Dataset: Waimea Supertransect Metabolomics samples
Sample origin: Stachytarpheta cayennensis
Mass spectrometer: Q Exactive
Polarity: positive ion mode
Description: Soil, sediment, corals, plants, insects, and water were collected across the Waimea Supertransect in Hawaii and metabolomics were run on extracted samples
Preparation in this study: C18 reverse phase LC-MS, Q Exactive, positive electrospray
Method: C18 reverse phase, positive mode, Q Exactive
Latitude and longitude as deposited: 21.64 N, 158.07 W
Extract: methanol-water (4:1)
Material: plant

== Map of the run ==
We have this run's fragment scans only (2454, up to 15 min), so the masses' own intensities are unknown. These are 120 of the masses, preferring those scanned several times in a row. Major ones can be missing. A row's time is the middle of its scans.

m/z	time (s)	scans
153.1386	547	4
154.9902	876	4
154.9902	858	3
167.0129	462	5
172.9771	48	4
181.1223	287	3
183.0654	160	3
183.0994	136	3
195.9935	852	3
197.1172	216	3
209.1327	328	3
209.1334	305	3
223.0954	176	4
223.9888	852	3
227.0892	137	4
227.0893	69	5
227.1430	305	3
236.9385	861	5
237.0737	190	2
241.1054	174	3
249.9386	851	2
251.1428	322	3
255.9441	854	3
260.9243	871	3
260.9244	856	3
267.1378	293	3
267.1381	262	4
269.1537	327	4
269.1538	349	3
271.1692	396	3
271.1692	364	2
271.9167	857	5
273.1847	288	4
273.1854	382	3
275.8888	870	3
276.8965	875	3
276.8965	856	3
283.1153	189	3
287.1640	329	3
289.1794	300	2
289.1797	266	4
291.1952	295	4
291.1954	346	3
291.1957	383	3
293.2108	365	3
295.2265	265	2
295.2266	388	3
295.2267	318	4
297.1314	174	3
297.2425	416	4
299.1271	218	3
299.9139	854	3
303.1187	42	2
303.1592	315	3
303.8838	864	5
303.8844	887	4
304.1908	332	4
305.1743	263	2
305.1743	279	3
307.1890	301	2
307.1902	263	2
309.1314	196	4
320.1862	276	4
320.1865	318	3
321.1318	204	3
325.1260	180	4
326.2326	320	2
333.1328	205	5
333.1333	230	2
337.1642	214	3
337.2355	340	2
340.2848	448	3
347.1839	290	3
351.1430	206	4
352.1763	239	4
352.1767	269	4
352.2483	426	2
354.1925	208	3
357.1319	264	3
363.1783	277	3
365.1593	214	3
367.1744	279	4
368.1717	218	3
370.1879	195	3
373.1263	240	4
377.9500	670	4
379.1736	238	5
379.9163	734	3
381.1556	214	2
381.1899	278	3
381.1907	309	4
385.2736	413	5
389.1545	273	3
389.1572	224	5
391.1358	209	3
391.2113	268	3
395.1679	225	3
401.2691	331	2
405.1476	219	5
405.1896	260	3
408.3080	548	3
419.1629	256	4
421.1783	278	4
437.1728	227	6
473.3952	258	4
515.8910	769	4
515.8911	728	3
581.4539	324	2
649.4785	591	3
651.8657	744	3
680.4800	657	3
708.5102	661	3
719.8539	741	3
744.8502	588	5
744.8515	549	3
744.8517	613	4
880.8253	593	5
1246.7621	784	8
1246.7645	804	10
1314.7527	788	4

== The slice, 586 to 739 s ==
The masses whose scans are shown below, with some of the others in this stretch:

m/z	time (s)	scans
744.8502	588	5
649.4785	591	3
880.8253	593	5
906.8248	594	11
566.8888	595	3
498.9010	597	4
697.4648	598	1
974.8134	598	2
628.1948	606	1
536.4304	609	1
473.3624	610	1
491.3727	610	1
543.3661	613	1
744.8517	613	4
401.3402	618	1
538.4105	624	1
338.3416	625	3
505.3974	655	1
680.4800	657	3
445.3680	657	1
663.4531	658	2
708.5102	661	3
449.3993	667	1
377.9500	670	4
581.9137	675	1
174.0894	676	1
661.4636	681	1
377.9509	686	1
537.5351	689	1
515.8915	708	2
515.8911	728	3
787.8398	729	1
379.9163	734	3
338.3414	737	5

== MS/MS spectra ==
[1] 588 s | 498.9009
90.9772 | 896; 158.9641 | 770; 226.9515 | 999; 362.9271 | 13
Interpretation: Reads as salt cluster ion.

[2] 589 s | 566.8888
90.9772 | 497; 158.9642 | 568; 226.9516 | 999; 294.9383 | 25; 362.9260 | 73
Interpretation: Reads as salt cluster ion.

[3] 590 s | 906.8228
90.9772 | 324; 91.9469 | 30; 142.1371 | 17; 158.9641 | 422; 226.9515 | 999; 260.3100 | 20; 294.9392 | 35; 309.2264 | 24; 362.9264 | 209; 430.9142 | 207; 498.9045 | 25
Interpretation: Reads as salt cluster ion. This scan alone may not settle the call.

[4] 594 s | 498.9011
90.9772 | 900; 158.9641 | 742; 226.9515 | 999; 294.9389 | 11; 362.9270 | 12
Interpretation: Reads as salt cluster ion.

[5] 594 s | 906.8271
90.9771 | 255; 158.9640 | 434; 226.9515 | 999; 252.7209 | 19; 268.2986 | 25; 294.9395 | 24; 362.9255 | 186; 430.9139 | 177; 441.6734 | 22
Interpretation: Reads as salt cluster ion. This scan alone may not settle the call.

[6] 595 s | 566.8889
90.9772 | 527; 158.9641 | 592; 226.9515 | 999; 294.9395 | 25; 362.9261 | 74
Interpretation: Reads as salt cluster ion.

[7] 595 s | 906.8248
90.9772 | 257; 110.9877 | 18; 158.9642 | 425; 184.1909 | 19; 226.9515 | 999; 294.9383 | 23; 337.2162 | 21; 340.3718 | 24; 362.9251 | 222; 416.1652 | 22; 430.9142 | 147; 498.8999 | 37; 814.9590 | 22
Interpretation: Reads as salt cluster ion. This scan alone may not settle the call.

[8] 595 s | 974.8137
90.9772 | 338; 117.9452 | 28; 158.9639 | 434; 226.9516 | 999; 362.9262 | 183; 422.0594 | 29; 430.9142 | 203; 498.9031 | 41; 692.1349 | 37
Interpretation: Reads as salt cluster ion.

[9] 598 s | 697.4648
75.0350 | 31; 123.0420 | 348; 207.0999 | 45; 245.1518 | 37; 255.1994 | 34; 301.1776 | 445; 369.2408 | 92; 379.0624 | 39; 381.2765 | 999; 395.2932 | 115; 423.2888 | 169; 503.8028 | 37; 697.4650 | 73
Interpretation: Candidate ion formulas, none certain: C40H66NaO8+, score 0.29.

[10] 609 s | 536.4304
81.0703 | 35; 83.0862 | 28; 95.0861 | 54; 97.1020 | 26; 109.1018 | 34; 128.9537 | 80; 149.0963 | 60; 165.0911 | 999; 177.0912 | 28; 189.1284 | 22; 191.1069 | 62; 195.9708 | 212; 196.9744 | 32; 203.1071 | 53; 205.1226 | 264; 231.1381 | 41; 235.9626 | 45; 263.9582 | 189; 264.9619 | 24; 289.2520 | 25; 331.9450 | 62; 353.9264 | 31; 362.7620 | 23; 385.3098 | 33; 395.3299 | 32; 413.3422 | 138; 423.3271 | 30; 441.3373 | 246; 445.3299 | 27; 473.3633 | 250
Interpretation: Ion formula probably C32H58NO5+.
Peak formulas, by exact mass: 473.3633 C30H49O4+; 441.3373 C29H45O3+; 231.1381 C15H19O2+; 205.1226 C13H17O2+; 203.1071 C13H15O2+; 191.1069 C12H15O2+; 165.0911 C10H13O2+; 149.0963 C10H13O+; 95.0861 C7H11+

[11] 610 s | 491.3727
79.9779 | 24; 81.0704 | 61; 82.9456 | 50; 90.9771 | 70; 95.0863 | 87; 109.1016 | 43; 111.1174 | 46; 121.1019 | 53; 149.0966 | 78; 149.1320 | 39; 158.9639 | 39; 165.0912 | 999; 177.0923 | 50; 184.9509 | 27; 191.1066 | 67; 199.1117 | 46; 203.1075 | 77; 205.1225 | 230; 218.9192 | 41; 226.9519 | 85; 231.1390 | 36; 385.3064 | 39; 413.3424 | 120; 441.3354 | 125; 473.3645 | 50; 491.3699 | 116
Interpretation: Composition C30H51O5+; not identified further. Likely class: Prenol lipids.
Peak formulas, by exact mass: 491.3699 precursor; 473.3645 C30H49O4+ (H2O lost); 441.3354 C29H45O3+; 413.3424 C28H45O2+ (C2H6O3 lost); 205.1225 C13H17O2+; 203.1075 C13H15O2+; 199.1117 C14H15O+; 191.1066 C12H15O2+; 177.0923 C11H13O2+; 165.0912 C10H13O2+; 149.0966 C10H13O+; 121.1019 C9H13+; 111.1174 C8H15+; 109.1016 C8H13+; 95.0863 C7H11+; 81.0704 C6H9+

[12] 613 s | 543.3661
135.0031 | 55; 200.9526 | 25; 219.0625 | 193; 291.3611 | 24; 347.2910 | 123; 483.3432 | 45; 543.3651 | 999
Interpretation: Ion formula probably C31H52NaO6+.

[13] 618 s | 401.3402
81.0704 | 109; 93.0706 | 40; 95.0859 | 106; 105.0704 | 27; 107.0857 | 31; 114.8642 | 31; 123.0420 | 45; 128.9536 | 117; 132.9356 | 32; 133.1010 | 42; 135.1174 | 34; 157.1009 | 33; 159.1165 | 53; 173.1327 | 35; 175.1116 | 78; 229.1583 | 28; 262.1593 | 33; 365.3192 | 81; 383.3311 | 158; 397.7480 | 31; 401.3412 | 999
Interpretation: Tentatively 7-Oxocholesterol, CC(C)CCCC(C)C1CCC2C3C(=O)C=C4CC(O)CCC4(C)C3CCC12C or a related isomer (C27H44O2, [M+H]+). Likely class: Steroids and steroid derivatives.
Chance of each structure for C27H44O2 [M+H]+: 7-Oxocholesterol, CC(C)CCCC(C)C1CCC2C3C(=O)C=C4CC(O)CCC4(C)C3CCC12C, p=0.36; CC(C)CCCC(C)C1CCC2C1(C)CCC1C3(C)CCC(O)CC3=CC3OC312, p=0.07; CC(C)CCCC(C)C1CCC2C3C(C=O)=C4CC(O)CCC4(C)C3CCC12C, p=0.06; CC(C)CCCC(C)C1CCC2C3C=CC45OC4C(O)CCC5(C)C3CCC12C, p=0.05; none of these, p=0.46
Peak formulas, by exact mass: 401.3412 precursor; 383.3311 C27H43O+ (H2O lost); 229.1583 C16H21O+; 175.1116 C12H15O+; 173.1327 C13H17+; 159.1165 C12H15+; 157.1009 C12H13+; 135.1174 C10H15+; 133.1010 C10H13+; 107.0857 C8H11+; 105.0704 C8H9+; 95.0859 C7H11+; 93.0706 C7H9+; 81.0704 C6H9+

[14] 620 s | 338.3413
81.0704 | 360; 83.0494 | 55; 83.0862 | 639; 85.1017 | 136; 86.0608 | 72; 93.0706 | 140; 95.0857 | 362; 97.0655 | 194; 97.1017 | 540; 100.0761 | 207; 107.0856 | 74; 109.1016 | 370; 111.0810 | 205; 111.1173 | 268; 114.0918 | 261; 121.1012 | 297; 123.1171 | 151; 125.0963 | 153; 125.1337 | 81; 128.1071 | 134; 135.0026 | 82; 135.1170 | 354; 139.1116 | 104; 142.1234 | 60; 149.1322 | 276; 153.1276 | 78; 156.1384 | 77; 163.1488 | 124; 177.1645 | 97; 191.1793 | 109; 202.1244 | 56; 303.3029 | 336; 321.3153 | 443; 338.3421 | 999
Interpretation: Ion C22H44NO+, likely [M+H]+ of C22H43NO; structure open. Likely class: Fatty Acyls.
Peak formulas, by exact mass: 338.3421 precursor; 321.3153 C22H41O+ (NH3 lost); 177.1645 C13H21+; 163.1488 C12H19+; 156.1384 C9H18NO+; 153.1276 C10H17O+; 149.1322 C11H17+; 142.1234 C8H16NO+; 139.1116 C9H15O+; 135.1170 C10H15+; 128.1071 C7H14NO+; 125.1337 C9H17+; 125.0963 C8H13O+; 123.1171 C9H15+; 121.1012 C9H13+; 114.0918 C6H12NO+; 111.1173 C8H15+; 111.0810 C7H11O+; 109.1016 C8H13+; 107.0856 C8H11+; 100.0761 C5H10NO+; 97.1017 C7H13+; 97.0655 C6H9O+; 95.0857 C7H11+; 93.0706 C7H9+; 86.0608 C4H8NO+; 85.1017 C6H13+; 83.0862 C6H11+; 83.0494 C5H7O+; 81.0704 C6H9+

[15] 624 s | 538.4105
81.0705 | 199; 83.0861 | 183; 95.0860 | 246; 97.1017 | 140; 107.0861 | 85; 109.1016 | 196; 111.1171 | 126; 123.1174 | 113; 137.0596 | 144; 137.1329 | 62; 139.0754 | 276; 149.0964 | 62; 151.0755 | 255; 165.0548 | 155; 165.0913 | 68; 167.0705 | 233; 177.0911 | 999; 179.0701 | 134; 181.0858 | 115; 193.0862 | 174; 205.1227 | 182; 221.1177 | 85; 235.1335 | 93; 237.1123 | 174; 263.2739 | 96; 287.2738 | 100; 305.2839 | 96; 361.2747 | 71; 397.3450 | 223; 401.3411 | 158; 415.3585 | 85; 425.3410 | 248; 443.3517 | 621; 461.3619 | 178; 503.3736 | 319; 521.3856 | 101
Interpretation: Ion formula probably C31H56NO6+.
Peak formulas, by exact mass: 521.3856 C31H53O6+ (NH3 lost); 503.3736 C31H51O5+ (H2O + NH3 lost); 461.3619 C29H49O4+ (C2H7NO2 lost); 443.3517 C29H47O3+; 425.3410 C29H45O2+; 415.3585 C28H47O2+; 401.3411 C27H45O2+; 361.2747 C23H37O3+; 305.2839 C21H37O+; 287.2738 C21H35+; 263.2739 C19H35+; 237.1123 C13H17O4+; 235.1335 C14H19O3+; 221.1177 C13H17O3+; 205.1227 C13H17O2+; 193.0862 C11H13O3+; 181.0858 C10H13O3+; 179.0701 C10H11O3+; 177.0911 C11H13O2+; 167.0705 C9H11O3+; 165.0913 C10H13O2+; 165.0548 C9H9O3+; 151.0755 C9H11O2+; 149.0964 C10H13O+; 139.0754 C8H11O2+; 137.1329 C10H17+; 137.0596 C8H9O2+; 123.1174 C9H15+; 111.1171 C8H15+; 109.1016 C8H13+; 107.0861 C8H11+; 97.1017 C7H13+; 95.0860 C7H11+; 83.0861 C6H11+; 81.0705 C6H9+

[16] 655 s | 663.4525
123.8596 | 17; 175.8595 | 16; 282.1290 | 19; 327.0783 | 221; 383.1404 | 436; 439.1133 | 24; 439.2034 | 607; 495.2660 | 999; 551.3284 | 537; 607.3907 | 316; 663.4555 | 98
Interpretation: [M+H]+ of Tris(2,4-di-tert-butylphenyl)phosphate (C42H63O4P); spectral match. CC(C)(C)c1ccc(OP(=O)(Oc2ccc(C(C)(C)C)cc2C(C)(C)C)Oc2ccc(C(C)(C)C)cc2C(C)(C)C)c(C(C)(C)C)c1. Class: Organic acids and derivatives > Organic phosphoric acids and derivatives.
Peak formulas, by exact mass: 663.4555 precursor; 607.3907 C38H56O4P+ (C4H8 lost); 551.3284 C34H48O4P+; 495.2660 C30H40O4P+; 439.2034 C26H32O4P+; 383.1404 C22H24O4P+

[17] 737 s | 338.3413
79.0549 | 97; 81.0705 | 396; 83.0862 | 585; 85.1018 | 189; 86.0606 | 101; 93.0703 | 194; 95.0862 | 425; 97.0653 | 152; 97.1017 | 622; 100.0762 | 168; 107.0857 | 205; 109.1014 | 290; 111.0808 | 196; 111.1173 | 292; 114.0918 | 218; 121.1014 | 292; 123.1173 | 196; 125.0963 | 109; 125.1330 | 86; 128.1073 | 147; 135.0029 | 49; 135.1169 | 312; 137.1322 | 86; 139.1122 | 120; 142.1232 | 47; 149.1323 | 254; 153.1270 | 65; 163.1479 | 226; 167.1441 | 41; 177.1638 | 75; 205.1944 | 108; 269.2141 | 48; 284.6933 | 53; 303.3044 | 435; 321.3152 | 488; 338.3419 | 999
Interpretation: Ion C22H44NO+, likely [M+H]+ of C22H43NO; structure open. Likely class: Fatty Acyls.
Peak formulas, by exact mass: 338.3419 precursor; 321.3152 C22H41O+ (NH3 lost); 303.3044 C22H39+ (H2O + NH3 lost); 177.1638 C13H21+; 167.1441 C11H19O+; 163.1479 C12H19+; 153.1270 C10H17O+; 149.1323 C11H17+; 142.1232 C8H16NO+; 139.1122 C9H15O+; 137.1322 C10H17+; 135.1169 C10H15+; 128.1073 C7H14NO+; 125.1330 C9H17+; 125.0963 C8H13O+; 123.1173 C9H15+; 121.1014 C9H13+; 114.0918 C6H12NO+; 111.1173 C8H15+; 111.0808 C7H11O+; 109.1014 C8H13+; 107.0857 C8H11+; 100.0762 C5H10NO+; 97.1017 C7H13+; 97.0653 C6H9O+; 95.0862 C7H11+; 93.0703 C7H9+; 86.0606 C4H8NO+; 85.1018 C6H13+; 83.0862 C6H11+; 81.0705 C6H9+; 79.0549 C6H7+

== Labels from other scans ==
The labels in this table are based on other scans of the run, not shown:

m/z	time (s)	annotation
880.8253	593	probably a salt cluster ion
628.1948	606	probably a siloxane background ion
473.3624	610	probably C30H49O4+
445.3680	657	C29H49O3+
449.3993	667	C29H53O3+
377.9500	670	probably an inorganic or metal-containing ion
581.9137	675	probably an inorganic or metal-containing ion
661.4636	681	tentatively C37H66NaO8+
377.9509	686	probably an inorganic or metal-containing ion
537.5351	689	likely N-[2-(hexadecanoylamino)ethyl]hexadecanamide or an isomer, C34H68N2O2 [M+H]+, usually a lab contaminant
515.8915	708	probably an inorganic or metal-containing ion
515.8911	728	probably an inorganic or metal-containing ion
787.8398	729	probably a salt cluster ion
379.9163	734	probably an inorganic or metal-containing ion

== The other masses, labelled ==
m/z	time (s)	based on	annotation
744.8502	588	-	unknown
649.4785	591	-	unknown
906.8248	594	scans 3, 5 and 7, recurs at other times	probably a salt cluster ion (perhaps background, or a peak's tail)
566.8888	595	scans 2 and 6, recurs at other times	probably a salt cluster ion (perhaps background, or a peak's tail)
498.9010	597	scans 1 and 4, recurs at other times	probably a salt cluster ion (perhaps background, or a peak's tail)
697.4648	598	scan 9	unknown
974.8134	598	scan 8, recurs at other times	probably a salt cluster ion (perhaps background, or a peak's tail)
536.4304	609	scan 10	tentatively C32H58NO5+
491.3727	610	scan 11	C30H51O5+
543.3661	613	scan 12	tentatively C31H52NaO6+
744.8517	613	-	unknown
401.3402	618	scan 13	tentatively 7-Oxocholesterol or an isomer, C27H44O2 [M+H]+
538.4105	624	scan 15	tentatively C31H56NO6+
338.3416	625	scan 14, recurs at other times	probably C22H43NO [M+H]+ (perhaps background, or a peak's tail)
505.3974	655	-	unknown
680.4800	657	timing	probably [M+NH4]+ of the molecule that gives 663.4531 (putatively Tris(2,4-di-tert-butylphenyl)phosphate), usually a lab contaminant
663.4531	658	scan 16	putatively Tris(2,4-di-tert-butylphenyl)phosphate, C42H63O4P [M+H]+, usually a lab contaminant
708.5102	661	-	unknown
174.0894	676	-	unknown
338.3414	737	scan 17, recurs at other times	probably C22H43NO [M+H]+ (perhaps background, or a peak's tail)

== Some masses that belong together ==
- At 658 s, 2 masses probably come from one molecule, putatively Tris(2,4-di-tert-butylphenyl)phosphate (C42H63O4P), usually a lab contaminant: 663.4531 [M+H]+ and 680.4800 [M+NH4]+.